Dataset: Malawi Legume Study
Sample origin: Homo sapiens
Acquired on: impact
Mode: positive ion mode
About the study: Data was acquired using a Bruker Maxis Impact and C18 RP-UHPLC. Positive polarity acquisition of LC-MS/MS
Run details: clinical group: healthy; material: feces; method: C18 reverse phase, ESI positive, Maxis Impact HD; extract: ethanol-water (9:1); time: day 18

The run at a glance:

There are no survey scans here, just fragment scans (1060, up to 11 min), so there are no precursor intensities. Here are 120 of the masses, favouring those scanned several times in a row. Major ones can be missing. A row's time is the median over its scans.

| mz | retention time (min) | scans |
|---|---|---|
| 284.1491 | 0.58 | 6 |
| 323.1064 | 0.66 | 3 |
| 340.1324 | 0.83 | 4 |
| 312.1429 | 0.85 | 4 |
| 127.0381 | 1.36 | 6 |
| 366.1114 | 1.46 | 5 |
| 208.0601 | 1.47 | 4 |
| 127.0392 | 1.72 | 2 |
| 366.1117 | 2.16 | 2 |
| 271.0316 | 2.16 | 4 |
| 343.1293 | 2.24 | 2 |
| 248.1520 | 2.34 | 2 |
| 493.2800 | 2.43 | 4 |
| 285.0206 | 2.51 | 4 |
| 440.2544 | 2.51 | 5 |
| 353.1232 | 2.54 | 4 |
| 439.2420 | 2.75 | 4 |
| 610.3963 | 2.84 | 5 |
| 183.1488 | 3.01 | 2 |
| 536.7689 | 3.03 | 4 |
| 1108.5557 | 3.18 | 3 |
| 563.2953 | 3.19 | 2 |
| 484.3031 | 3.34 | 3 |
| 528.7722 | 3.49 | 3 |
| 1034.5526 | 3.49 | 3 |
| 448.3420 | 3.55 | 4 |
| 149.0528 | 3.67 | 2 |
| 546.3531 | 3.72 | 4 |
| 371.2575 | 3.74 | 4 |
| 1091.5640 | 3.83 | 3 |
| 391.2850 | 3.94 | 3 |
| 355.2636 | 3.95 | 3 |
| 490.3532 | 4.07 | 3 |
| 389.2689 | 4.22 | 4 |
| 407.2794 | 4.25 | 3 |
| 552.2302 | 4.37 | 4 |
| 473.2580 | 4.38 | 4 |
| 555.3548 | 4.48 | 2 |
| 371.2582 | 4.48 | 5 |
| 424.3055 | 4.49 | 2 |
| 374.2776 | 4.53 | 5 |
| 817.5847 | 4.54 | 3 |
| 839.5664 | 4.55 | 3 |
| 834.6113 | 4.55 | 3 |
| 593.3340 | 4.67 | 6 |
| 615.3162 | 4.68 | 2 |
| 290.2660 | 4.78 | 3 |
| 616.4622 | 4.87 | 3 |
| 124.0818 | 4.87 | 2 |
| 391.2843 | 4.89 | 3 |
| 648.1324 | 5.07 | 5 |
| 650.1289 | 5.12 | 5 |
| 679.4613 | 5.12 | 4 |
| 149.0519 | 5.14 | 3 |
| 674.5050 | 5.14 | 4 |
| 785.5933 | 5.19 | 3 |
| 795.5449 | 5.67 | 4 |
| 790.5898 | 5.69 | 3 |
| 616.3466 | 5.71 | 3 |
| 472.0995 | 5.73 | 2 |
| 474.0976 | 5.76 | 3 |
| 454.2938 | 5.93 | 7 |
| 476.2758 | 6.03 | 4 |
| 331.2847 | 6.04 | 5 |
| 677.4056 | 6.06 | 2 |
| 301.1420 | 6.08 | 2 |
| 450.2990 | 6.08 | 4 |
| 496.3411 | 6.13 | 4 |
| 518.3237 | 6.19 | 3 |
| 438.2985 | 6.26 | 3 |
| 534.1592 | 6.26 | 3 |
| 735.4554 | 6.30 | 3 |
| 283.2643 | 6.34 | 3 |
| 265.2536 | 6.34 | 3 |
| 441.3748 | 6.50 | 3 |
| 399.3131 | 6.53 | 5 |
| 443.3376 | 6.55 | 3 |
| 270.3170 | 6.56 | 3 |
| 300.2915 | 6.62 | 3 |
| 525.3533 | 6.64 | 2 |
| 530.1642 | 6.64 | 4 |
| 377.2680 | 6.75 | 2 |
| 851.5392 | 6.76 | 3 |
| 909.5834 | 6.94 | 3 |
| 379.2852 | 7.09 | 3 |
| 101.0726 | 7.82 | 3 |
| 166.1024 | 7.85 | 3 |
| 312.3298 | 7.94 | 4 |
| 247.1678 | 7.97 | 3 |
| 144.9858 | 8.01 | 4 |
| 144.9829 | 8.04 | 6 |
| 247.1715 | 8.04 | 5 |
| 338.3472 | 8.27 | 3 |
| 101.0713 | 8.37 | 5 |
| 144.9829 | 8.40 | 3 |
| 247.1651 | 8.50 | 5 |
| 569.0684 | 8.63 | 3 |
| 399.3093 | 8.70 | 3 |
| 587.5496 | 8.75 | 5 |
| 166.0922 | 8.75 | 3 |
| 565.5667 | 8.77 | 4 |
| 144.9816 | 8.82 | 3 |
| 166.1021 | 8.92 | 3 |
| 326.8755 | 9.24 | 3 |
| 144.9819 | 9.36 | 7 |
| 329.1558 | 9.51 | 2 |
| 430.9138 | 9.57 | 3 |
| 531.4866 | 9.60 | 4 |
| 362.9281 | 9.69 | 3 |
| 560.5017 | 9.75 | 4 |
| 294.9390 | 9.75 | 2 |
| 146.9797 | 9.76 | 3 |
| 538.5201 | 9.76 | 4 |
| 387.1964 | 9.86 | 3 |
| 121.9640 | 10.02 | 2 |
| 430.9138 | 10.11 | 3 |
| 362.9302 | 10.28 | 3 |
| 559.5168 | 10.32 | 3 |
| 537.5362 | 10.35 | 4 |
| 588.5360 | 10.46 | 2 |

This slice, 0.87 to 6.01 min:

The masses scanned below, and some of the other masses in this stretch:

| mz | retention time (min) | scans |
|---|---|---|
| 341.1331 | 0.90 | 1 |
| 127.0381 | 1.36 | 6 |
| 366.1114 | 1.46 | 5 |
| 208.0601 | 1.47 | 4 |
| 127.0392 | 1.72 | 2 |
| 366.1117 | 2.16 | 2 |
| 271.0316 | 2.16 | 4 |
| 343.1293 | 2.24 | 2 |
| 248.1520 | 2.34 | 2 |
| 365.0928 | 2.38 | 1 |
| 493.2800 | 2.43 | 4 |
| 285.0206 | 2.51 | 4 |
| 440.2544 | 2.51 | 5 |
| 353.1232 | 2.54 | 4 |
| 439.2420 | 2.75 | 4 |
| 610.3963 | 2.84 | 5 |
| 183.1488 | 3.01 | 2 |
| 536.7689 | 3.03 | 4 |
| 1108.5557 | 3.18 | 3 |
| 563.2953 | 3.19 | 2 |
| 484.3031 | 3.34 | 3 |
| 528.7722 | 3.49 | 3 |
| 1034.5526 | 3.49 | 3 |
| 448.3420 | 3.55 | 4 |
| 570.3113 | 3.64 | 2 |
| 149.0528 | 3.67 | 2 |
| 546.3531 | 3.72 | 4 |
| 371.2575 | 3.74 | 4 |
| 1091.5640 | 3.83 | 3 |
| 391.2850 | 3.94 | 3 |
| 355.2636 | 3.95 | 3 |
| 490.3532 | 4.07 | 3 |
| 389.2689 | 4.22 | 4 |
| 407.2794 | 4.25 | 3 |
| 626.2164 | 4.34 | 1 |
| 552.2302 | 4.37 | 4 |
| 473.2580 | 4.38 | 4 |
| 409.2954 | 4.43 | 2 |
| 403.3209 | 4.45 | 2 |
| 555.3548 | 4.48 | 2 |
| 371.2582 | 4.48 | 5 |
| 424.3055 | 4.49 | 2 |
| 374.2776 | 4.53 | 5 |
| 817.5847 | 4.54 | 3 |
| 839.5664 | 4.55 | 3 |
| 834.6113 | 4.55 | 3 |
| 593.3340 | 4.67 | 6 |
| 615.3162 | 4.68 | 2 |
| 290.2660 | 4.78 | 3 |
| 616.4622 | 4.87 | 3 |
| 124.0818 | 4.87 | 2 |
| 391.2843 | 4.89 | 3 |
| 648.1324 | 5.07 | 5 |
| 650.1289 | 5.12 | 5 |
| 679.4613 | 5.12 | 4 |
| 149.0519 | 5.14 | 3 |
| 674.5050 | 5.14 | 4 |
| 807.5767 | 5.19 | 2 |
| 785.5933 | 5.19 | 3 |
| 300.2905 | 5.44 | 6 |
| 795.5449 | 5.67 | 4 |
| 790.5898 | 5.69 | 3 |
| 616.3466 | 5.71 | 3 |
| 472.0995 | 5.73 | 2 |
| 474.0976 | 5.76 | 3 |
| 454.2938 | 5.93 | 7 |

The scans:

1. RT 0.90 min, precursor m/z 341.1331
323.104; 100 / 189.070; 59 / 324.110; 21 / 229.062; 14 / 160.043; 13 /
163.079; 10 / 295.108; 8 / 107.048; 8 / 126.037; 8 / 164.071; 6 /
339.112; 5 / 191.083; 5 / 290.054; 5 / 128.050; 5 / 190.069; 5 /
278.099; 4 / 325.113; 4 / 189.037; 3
Best ion formula, uncertain: C18H18N3O4+. The selected precursor is its M+1 isotope peak.

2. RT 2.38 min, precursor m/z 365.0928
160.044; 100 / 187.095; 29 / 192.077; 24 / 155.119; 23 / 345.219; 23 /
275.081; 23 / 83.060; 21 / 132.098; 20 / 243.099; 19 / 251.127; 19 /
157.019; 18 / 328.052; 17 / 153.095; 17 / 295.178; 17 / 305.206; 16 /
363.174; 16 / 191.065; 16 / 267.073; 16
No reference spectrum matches. No formula scored well. Fragments with one fitting formula: 155.119 C8H15N2O+, 83.060 C4H7N2+.

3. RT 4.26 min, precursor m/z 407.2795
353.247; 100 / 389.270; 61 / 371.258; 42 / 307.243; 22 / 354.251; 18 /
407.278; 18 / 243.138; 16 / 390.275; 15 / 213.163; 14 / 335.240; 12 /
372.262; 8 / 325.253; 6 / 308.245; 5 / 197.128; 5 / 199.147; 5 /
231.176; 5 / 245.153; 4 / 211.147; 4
Tentative: 3-alpha-7-beta-12-keto (C24H38O5, [M+H]+), CC(CCC(=O)O)C1CCC2C3C(O)CC4CC(O)CCC4(C)C3CC(=O)C12C, or a close isomer. The isomer 7-Ketodeoxycholic acid (CC(CCC(=O)O)C1CCC2C3C(=O)CC4CC(O)CCC4(C)C3CC(O)C12C) fits about as well. Class: Lipids and lipid-like molecules > Steroids and steroid derivatives.
Peak formulas, by exact mass: 199.147 = C15H19+; 211.147 = C16H19+; 213.163 = C16H21+; 231.176 = C16H23O+; 245.153 = C16H21O2+; 307.243 = C23H31+; 325.253 = C23H33O+; 353.247 = C24H33O2+; 371.258 = C24H35O3+; 389.270 = C24H37O4+; 407.278 = C24H39O5+ precursor

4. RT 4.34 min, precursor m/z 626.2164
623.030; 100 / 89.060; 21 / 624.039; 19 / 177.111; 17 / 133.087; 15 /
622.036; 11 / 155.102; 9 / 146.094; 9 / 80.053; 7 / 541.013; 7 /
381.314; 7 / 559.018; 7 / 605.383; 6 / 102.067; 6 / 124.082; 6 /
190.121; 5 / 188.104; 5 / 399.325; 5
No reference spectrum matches. No formula scored well. Fragments with one fitting formula: 133.087 C6H13O3+, 89.060 C4H9O2+.

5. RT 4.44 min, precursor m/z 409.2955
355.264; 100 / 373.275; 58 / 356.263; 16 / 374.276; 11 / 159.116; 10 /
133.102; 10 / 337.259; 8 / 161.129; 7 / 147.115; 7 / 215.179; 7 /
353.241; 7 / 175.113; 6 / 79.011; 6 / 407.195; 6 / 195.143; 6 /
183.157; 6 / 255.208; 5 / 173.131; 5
Composition C24H41O5+; not identified further. Likely class: Steroids and steroid derivatives.
Peak formulas, by exact mass: 133.102 = C10H13+; 159.116 = C12H15+; 215.179 = C16H23+; 355.264 = C24H35O2+; 373.275 = C24H37O3+
Ranked candidates for C24H40O5 [M+H]+: Muricholic acid, CC(CCC(=O)O)C1CCC2C3C(O)C(O)C4CC(O)CCC4(C)C3CCC12C: 26%; cholic acid, CC(CCC(=O)O)C1CCC2C3C(O)CC4CC(O)CCC4(C)C3CC(O)C12C: 6%; CC(CCC(=O)O)C1CC(O)C2C3CCC4CC(O)CCC4(C)C3C(O)CC12C: 5%; 1beta,3alpha,7alpha-Trihydroxy-5beta-cholan-24-oic Acid, CC(CCC(=O)O)C1CCC2C3C(O)CC4CC(O)CC(O)C4(C)C3CCC12C: 3%; something else: 60%

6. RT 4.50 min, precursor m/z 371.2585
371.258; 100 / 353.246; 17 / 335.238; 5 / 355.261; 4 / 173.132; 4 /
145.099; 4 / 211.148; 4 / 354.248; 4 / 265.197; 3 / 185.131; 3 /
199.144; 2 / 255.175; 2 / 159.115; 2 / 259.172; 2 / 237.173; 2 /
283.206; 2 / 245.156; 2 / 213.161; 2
Composition C24H35O3+; not identified further.
Peak formulas, by exact mass: 173.132 = C13H17+; 211.148 = C16H19+; 255.175 = C18H23O+; 283.206 = C20H27O+; 335.238 = C24H31O+; 353.246 = C24H33O2+; 371.258 = C24H35O3+ precursor

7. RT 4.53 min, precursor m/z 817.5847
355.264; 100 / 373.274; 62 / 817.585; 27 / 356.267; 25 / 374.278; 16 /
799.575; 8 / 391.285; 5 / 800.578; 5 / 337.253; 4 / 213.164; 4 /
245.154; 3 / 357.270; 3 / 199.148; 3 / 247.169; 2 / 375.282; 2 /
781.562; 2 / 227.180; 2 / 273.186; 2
Composition C48H81O10+; not identified further. Likely class: Steroids and steroid derivatives.
Peak formulas, by exact mass: 213.164 = C16H21+; 337.253 = C24H33O+; 355.264 = C24H35O2+; 373.274 = C24H37O3+; 391.285 = C24H39O4+; 799.575 = C48H79O9+; 817.585 = C48H81O10+ precursor

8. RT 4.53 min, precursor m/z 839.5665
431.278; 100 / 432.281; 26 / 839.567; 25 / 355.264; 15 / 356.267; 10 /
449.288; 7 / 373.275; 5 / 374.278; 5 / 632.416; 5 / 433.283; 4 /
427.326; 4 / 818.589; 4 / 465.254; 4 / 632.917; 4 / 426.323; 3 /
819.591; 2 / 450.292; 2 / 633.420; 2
Composition C48H80NaO10+; not identified further. Likely class: Steroids and steroid derivatives.
Peak formulas, by exact mass: 355.264 = C24H35O2+; 373.275 = C24H37O3+; 839.567 = C48H80NaO10+ precursor

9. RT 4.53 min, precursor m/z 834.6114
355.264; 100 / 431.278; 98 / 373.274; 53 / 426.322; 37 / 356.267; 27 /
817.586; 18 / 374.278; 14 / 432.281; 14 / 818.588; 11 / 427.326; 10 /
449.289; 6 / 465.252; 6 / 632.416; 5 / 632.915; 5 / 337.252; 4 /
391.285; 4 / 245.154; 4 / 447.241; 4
Composition C48H84NO10+; not identified further. Likely class: Steroids and steroid derivatives.
Peak formulas, by exact mass: 337.252 = C24H33O+; 355.264 = C24H35O2+; 373.274 = C24H37O3+; 391.285 = C24H39O4+; 426.322 = C24H44NO5+; 431.278 = C26H39O5+; 449.289 = C26H41O6+; 632.416 = C36H58NO8+; 817.586 = C48H81O10+; 818.588 = C48H82O10+•

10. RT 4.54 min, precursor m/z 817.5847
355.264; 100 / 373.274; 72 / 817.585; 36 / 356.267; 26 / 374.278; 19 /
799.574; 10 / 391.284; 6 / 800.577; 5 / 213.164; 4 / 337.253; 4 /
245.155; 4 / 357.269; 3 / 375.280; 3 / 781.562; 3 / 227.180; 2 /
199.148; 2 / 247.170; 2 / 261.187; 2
Composition C48H81O10+; not identified further. Likely class: Steroids and steroid derivatives.
Peak formulas, by exact mass: 213.164 = C16H21+; 337.253 = C24H33O+; 355.264 = C24H35O2+; 373.274 = C24H37O3+; 391.284 = C24H39O4+; 799.574 = C48H79O9+; 817.585 = C48H81O10+ precursor

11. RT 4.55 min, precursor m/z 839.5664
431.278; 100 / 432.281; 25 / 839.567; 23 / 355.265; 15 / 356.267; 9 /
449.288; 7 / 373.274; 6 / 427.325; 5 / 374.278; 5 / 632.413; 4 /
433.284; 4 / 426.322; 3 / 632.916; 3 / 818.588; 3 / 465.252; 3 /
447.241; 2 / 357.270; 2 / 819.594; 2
Composition C48H80NaO10+; not identified further. Likely class: Steroids and steroid derivatives.
Peak formulas, by exact mass: 355.265 = C24H35O2+; 373.274 = C24H37O3+; 839.567 = C48H80NaO10+ precursor

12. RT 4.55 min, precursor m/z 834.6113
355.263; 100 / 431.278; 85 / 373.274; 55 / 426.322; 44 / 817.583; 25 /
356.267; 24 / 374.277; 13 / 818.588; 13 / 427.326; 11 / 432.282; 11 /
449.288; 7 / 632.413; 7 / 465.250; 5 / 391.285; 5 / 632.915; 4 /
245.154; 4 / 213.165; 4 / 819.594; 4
Composition C48H84NO10+; not identified further. Likely class: Steroids and steroid derivatives.
Peak formulas, by exact mass: 245.154 = C16H21O2+; 355.263 = C24H35O2+; 373.274 = C24H37O3+; 391.285 = C24H39O4+; 426.322 = C24H44NO5+; 431.278 = C26H39O5+; 449.288 = C26H41O6+; 465.250 = C25H37O8+; 632.413 = C36H58NO8+; 817.583 = C48H81O10+; 818.588 = C48H82O10+•

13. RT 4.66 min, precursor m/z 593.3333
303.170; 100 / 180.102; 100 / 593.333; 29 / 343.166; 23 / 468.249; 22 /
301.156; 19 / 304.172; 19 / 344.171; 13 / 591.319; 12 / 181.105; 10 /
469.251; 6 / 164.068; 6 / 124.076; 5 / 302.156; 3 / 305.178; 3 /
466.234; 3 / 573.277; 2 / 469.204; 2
C33H45N4O6+; most likely C33H44N4O6 as [M+H]+. No structure assigned. Likely class: Tetrapyrroles and derivatives.
Peak formulas, by exact mass: 124.076 = C7H10NO+; 180.102 = C10H14NO2+; 301.156 = C17H21N2O3+; 303.170 = C17H23N2O3+; 343.166 = C19H23N2O4+; 344.171 = C14H24N4O6+•; 468.249 = C26H34N3O5+; 593.333 = C33H45N4O6+ precursor
Ranked candidates for C33H44N4O6 [M+H]+: Urobilinogen, CCC1=C(C)C(Cc2[nH]c(Cc3[nH]c(CC4NC(=O)C(C)=C4CC)c(C)c3CCC(=O)O)c(CCC(=O)O)c2C)NC1=O: 47%; CCC1=C(C)C(Cc2[nH]c(Cc3[nH]c(CC4NC(=O)C(CC)=C4C)c(C)c3CCC(=O)O)c(CCC(=O)O)c2C)NC1=O: 14%; something else: 39%

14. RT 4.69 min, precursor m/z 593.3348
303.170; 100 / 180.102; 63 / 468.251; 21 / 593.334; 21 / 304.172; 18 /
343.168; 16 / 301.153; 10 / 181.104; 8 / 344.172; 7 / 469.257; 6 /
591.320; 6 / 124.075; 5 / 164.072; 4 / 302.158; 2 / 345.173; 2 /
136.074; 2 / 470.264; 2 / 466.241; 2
C33H45N4O6+; most likely C33H44N4O6 as [M+H]+. No structure assigned. Likely class: Tetrapyrroles and derivatives.
Peak formulas, by exact mass: 180.102 = C10H14NO2+; 301.153 = C14H23NO6+•; 303.170 = C17H23N2O3+; 468.251 = C26H34N3O5+; 593.334 = C33H45N4O6+ precursor
Ranked candidates for C33H44N4O6 [M+H]+: Urobilinogen, CCC1=C(C)C(Cc2[nH]c(Cc3[nH]c(CC4NC(=O)C(C)=C4CC)c(C)c3CCC(=O)O)c(CCC(=O)O)c2C)NC1=O: 47%; CCC1=C(C)C(Cc2[nH]c(Cc3[nH]c(CC4NC(=O)C(CC)=C4C)c(C)c3CCC(=O)O)c(CCC(=O)O)c2C)NC1=O: 14%; something else: 39%

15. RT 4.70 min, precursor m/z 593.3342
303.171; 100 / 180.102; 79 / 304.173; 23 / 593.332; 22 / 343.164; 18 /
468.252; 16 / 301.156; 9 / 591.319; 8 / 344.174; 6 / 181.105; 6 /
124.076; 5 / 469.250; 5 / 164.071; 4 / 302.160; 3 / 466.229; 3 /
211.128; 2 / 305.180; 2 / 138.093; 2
C33H45N4O6+; most likely C33H44N4O6 as [M+H]+. No structure assigned. Likely class: Tetrapyrroles and derivatives.
Peak formulas, by exact mass: 124.076 = C7H10NO+; 180.102 = C10H14NO2+; 301.156 = C17H21N2O3+; 303.171 = C17H23N2O3+; 343.164 = C19H23N2O4+; 344.174 = C22H22N3O+; 469.250 = C30H33N2O3+; 593.332 = C33H45N4O6+ precursor
Ranked candidates for C33H44N4O6 [M+H]+: Urobilinogen, CCC1=C(C)C(Cc2[nH]c(Cc3[nH]c(CC4NC(=O)C(C)=C4CC)c(C)c3CCC(=O)O)c(CCC(=O)O)c2C)NC1=O: 47%; CCC1=C(C)C(Cc2[nH]c(Cc3[nH]c(CC4NC(=O)C(CC)=C4C)c(C)c3CCC(=O)O)c(CCC(=O)O)c2C)NC1=O: 14%; something else: 39%

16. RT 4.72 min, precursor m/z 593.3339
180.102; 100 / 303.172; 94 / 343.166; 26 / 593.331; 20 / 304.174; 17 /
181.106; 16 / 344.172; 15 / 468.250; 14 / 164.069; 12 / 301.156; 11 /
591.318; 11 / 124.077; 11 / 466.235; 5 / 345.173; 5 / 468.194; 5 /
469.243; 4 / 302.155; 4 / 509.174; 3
C33H45N4O6+; most likely C33H44N4O6 as [M+H]+. No structure assigned. Likely class: Tetrapyrroles and derivatives.
Peak formulas, by exact mass: 164.069 = C7H8N4O+•; 180.102 = C10H14NO2+; 301.156 = C17H21N2O3+; 303.172 = C17H23N2O3+; 343.166 = C19H23N2O4+; 344.172 = C19H24N2O4+•; 466.235 = C26H32N3O5+; 468.250 = C26H34N3O5+; 469.243 = C25H33N4O5+; 593.331 = C33H45N4O6+ precursor
Ranked candidates for C33H44N4O6 [M+H]+: Urobilinogen, CCC1=C(C)C(Cc2[nH]c(Cc3[nH]c(CC4NC(=O)C(C)=C4CC)c(C)c3CCC(=O)O)c(CCC(=O)O)c2C)NC1=O: 47%; CCC1=C(C)C(Cc2[nH]c(Cc3[nH]c(CC4NC(=O)C(CC)=C4C)c(C)c3CCC(=O)O)c(CCC(=O)O)c2C)NC1=O: 14%; something else: 39%

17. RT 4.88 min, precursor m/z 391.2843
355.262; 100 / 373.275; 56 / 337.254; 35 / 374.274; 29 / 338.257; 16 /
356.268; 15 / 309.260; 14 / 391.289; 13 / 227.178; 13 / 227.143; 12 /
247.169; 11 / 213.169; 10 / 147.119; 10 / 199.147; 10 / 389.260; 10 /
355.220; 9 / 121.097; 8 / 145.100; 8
Composition C24H39O4+; not identified further. Likely class: Steroids and steroid derivatives.
Peak formulas, by exact mass: 145.100 = C11H13+; 247.169 = C16H23O2+; 337.254 = C24H33O+; 355.262 = C24H35O2+; 373.275 = C24H37O3+; 391.289 = C24H39O4+ precursor

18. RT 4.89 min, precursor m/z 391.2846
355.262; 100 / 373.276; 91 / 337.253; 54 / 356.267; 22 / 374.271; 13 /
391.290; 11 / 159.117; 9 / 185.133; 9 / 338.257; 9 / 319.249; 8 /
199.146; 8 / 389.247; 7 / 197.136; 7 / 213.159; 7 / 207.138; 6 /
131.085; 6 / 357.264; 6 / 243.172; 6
Tentative: 3a,7k-chenodeoxy-cholic-acid (C24H38O4, [M+H]+), CC(CCC(=O)O)C1CCC2C3C(=O)CC4CC(O)CCC4(C)C3CCC12C, or a close isomer. Belongs to Lipids and lipid-like molecules / Steroids and steroid derivatives.
Peak formulas, by exact mass: 159.117 = C12H15+; 207.138 = C13H19O2+; 337.253 = C24H33O+; 355.262 = C24H35O2+; 373.276 = C24H37O3+

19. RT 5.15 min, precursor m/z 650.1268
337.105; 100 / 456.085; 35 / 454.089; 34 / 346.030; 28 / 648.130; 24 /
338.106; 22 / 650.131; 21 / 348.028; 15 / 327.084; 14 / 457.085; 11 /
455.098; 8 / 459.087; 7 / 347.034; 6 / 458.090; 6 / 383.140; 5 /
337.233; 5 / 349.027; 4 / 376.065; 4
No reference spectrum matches. Formula candidates: C33H25NNaO12+, score 0.08.

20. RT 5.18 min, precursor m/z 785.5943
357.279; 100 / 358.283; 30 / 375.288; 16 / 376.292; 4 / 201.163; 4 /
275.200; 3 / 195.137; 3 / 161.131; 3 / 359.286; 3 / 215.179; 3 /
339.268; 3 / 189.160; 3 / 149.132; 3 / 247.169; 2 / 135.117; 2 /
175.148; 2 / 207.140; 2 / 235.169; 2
Composition C48H81O8+; not identified further. Likely class: Steroids and steroid derivatives.
Peak formulas, by exact mass: 357.279 = C24H37O2+; 375.288 = C24H39O3+

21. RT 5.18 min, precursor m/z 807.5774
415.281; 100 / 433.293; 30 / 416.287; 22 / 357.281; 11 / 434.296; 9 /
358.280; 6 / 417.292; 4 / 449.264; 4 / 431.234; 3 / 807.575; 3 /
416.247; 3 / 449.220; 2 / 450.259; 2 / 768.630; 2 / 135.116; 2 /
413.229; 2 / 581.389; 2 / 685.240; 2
Composition C48H80NaO8+; not identified further. Likely class: Steroids and steroid derivatives.
Peak formulas, by exact mass: 357.281 = C24H37O2+; 415.281 = C24H40NaO4+; 807.575 = C48H80NaO8+ precursor

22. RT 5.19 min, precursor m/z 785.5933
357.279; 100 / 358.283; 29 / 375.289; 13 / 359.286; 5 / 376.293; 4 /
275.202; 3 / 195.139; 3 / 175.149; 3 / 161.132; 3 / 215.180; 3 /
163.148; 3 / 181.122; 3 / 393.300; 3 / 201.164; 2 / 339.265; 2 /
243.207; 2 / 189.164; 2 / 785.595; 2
Composition C48H81O8+; not identified further. Likely class: Steroids and steroid derivatives.
Peak formulas, by exact mass: 357.279 = C24H37O2+; 375.289 = C24H39O3+; 785.595 = C48H81O8+ precursor

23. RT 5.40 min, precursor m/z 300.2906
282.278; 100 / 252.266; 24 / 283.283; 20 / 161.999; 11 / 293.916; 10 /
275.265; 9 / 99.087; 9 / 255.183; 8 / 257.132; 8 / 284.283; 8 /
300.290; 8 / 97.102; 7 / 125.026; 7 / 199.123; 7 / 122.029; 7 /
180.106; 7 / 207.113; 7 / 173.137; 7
Composition C18H38NO2+; not identified further.
Peak formulas, by exact mass: 97.102 = C7H13+; 282.278 = C18H36NO+; 300.290 = C18H38NO2+ precursor

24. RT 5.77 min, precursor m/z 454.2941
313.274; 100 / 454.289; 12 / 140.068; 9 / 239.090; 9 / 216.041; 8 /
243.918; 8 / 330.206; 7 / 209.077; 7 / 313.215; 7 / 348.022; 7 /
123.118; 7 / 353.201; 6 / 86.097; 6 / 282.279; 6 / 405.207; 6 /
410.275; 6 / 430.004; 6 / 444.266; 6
lysophosphatidylethanolamine; LPE 16:0; C21H44NO7P; [M+H]+. Branching and the place of the chain on the backbone are not determined.
Peak formulas, by exact mass: 282.279 = C18H36NO+; 313.215 = C14H34O5P+; 313.274 = C19H37O3+; 454.289 = C21H45NO7P+ precursor

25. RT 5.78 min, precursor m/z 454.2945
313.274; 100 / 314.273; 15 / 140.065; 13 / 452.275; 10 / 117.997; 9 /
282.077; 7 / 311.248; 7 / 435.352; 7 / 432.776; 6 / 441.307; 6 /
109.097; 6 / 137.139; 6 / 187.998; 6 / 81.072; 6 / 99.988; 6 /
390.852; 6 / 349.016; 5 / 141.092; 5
[M+H]+ of LPE 16:0, C21H44NO7P (rule-based lipid annotation).
Peak formulas, by exact mass: 313.274 = C19H37O3+

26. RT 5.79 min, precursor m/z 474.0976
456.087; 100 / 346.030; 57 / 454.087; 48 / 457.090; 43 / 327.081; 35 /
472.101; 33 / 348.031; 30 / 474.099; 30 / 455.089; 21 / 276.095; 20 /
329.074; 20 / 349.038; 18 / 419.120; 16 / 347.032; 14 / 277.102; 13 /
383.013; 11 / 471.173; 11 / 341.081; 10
Ion C18H18F2N3O10+; neutral C18H17F2N3O10, RDBE 11; structure open.
Peak formulas, by exact mass: 327.081 = C13H15N2O8+; 329.074 = C17H11F2N2O3+; 346.030 = C11H9FN3O9+; 348.031 = C16H8F2NO6+; 349.038 = C13H11F2O9+; 454.087 = C18H17FN3O10+; 456.087 = C18H16F2N3O9+; 474.099 = C18H18F2N3O10+ precursor

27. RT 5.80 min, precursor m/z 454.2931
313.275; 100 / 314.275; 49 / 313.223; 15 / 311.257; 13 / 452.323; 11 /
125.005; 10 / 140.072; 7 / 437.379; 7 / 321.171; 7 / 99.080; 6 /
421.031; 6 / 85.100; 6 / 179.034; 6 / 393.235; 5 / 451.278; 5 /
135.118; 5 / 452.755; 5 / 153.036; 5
Fragments are those of a lysophosphatidylethanolamine. Mass fits LPE 16:0, C21H44NO7P, as [M+H]+.
Peak formulas, by exact mass: 99.080 = C6H11O+; 140.072 = C7H10NO2+; 179.034 = C9H7O4+; 311.257 = C19H35O3+; 313.275 = C19H37O3+

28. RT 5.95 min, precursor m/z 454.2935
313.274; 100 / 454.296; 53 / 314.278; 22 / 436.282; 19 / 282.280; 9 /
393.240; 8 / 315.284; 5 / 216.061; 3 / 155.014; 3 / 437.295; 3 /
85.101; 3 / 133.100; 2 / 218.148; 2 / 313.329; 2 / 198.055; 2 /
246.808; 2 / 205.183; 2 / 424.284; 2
Fragments are those of a lysophosphatidylethanolamine. Mass fits LPE 16:0, C21H44NO7P, as [M+H]+. Branching and the place of the chain on the backbone are not determined.
Peak formulas, by exact mass: 282.280 = C18H36NO+; 313.274 = C19H37O3+; 393.240 = C19H38O6P+; 436.282 = C21H43NO6P+; 454.296 = C21H45NO7P+ precursor

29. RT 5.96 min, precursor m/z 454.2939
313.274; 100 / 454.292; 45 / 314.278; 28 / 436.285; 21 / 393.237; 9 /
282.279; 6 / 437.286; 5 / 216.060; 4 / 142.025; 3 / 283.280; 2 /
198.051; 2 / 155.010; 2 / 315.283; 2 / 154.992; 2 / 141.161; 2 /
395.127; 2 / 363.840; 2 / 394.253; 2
lysophosphatidylethanolamine; LPE 16:0; C21H44NO7P; [M+H]+.
Peak formulas, by exact mass: 282.279 = C18H36NO+; 313.274 = C19H37O3+; 454.292 = C21H45NO7P+ precursor

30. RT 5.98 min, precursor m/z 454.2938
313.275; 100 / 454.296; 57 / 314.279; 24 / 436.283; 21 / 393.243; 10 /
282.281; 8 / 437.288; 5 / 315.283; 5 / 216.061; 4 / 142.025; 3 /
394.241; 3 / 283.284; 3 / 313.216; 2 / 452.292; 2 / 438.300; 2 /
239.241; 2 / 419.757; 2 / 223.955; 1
Fragments are those of a lysophosphatidylethanolamine. Mass fits LPE 16:0, C21H44NO7P, as [M+H]+. The spectrum gives chain length, not branching or attachment site.
Peak formulas, by exact mass: 282.281 = C18H36NO+; 313.275 = C19H37O3+; 436.283 = C21H43NO6P+

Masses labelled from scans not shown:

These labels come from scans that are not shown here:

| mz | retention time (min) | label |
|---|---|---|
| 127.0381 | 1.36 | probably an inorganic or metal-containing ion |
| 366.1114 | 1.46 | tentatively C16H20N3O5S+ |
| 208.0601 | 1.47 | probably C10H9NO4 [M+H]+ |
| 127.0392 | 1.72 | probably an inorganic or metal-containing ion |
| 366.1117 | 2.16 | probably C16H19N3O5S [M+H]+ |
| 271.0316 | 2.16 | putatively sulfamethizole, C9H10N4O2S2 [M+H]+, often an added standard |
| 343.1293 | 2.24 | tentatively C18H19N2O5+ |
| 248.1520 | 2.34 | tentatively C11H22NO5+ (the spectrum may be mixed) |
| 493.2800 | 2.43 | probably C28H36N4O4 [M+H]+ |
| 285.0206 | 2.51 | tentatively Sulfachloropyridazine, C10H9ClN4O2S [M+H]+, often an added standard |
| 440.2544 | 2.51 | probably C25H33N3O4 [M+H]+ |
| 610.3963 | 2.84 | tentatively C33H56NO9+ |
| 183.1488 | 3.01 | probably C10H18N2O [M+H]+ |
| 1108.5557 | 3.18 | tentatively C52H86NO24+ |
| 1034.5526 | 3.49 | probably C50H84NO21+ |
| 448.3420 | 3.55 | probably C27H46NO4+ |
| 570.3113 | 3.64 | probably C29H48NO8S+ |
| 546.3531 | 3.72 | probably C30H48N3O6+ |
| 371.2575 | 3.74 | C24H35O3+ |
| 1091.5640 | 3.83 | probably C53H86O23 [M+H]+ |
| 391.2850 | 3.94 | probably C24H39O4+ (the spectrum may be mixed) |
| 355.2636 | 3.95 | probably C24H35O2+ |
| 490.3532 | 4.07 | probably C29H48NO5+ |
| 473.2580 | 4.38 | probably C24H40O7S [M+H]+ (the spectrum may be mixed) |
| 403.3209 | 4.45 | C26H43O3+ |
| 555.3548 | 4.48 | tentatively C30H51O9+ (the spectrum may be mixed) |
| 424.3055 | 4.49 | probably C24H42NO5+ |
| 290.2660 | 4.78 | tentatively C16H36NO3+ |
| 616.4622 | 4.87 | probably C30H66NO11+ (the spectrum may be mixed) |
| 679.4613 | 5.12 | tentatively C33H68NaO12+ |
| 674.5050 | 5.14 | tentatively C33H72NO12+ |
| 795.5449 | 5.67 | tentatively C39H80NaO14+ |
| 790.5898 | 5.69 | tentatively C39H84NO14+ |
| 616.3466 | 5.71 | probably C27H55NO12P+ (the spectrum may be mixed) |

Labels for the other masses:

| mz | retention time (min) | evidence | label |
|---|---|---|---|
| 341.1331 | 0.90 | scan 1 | perhaps an isotope peak of C18H18N3O4+ |
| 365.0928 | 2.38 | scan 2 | no label |
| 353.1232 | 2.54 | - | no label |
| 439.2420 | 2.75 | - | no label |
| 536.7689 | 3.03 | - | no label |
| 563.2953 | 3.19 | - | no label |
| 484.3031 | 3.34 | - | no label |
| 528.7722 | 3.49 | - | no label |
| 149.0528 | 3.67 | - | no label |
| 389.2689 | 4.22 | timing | probably [M+H-H2O]+ of the molecule that gives 407.2794 (tentatively 3-alpha-7-beta-12-keto or an isomer) |
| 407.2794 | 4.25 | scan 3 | tentatively 3-alpha-7-beta-12-keto or an isomer, C24H38O5 [M+H]+ |
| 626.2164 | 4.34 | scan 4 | no label |
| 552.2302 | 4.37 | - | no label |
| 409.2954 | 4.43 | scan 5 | C24H41O5+ |
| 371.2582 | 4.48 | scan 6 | C24H35O3+ |
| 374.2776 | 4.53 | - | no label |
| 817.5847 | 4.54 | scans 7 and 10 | C48H81O10+ |
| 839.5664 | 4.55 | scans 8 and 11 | C48H80NaO10+ |
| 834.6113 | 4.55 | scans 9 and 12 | C48H84NO10+ |
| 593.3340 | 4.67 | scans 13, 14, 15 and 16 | probably C33H44N4O6 [M+H]+ |
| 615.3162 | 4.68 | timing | probably [M+Na]+ of the molecule that gives 593.3340 (C33H44N4O6) |
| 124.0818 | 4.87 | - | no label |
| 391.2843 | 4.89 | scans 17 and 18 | tentatively 3a,7k-chenodeoxy-cholic-acid or an isomer, C24H38O4 [M+H]+ |
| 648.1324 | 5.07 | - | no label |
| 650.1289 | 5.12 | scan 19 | no label |
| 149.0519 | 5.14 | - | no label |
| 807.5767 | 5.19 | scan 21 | C48H80NaO8+ |
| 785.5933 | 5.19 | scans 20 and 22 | C48H81O8+ |
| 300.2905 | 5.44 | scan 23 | C18H38NO2+ |
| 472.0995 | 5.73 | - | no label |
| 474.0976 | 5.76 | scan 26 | C18H18F2N3O10+ |
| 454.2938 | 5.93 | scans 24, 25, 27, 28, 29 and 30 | LPE 16:0, C21H44NO7P [M+H]+ |

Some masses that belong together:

- At 4.25 min, 2 masses probably come from one molecule, tentatively 3-alpha-7-beta-12-keto or an isomer (C24H38O5): 407.2794 [M+H]+ and 389.2689 [M+H-H2O]+.
- At 4.67 min, 2 masses probably come from one molecule, C33H44N4O6: 593.3340 [M+H]+ and 615.3162 [M+Na]+.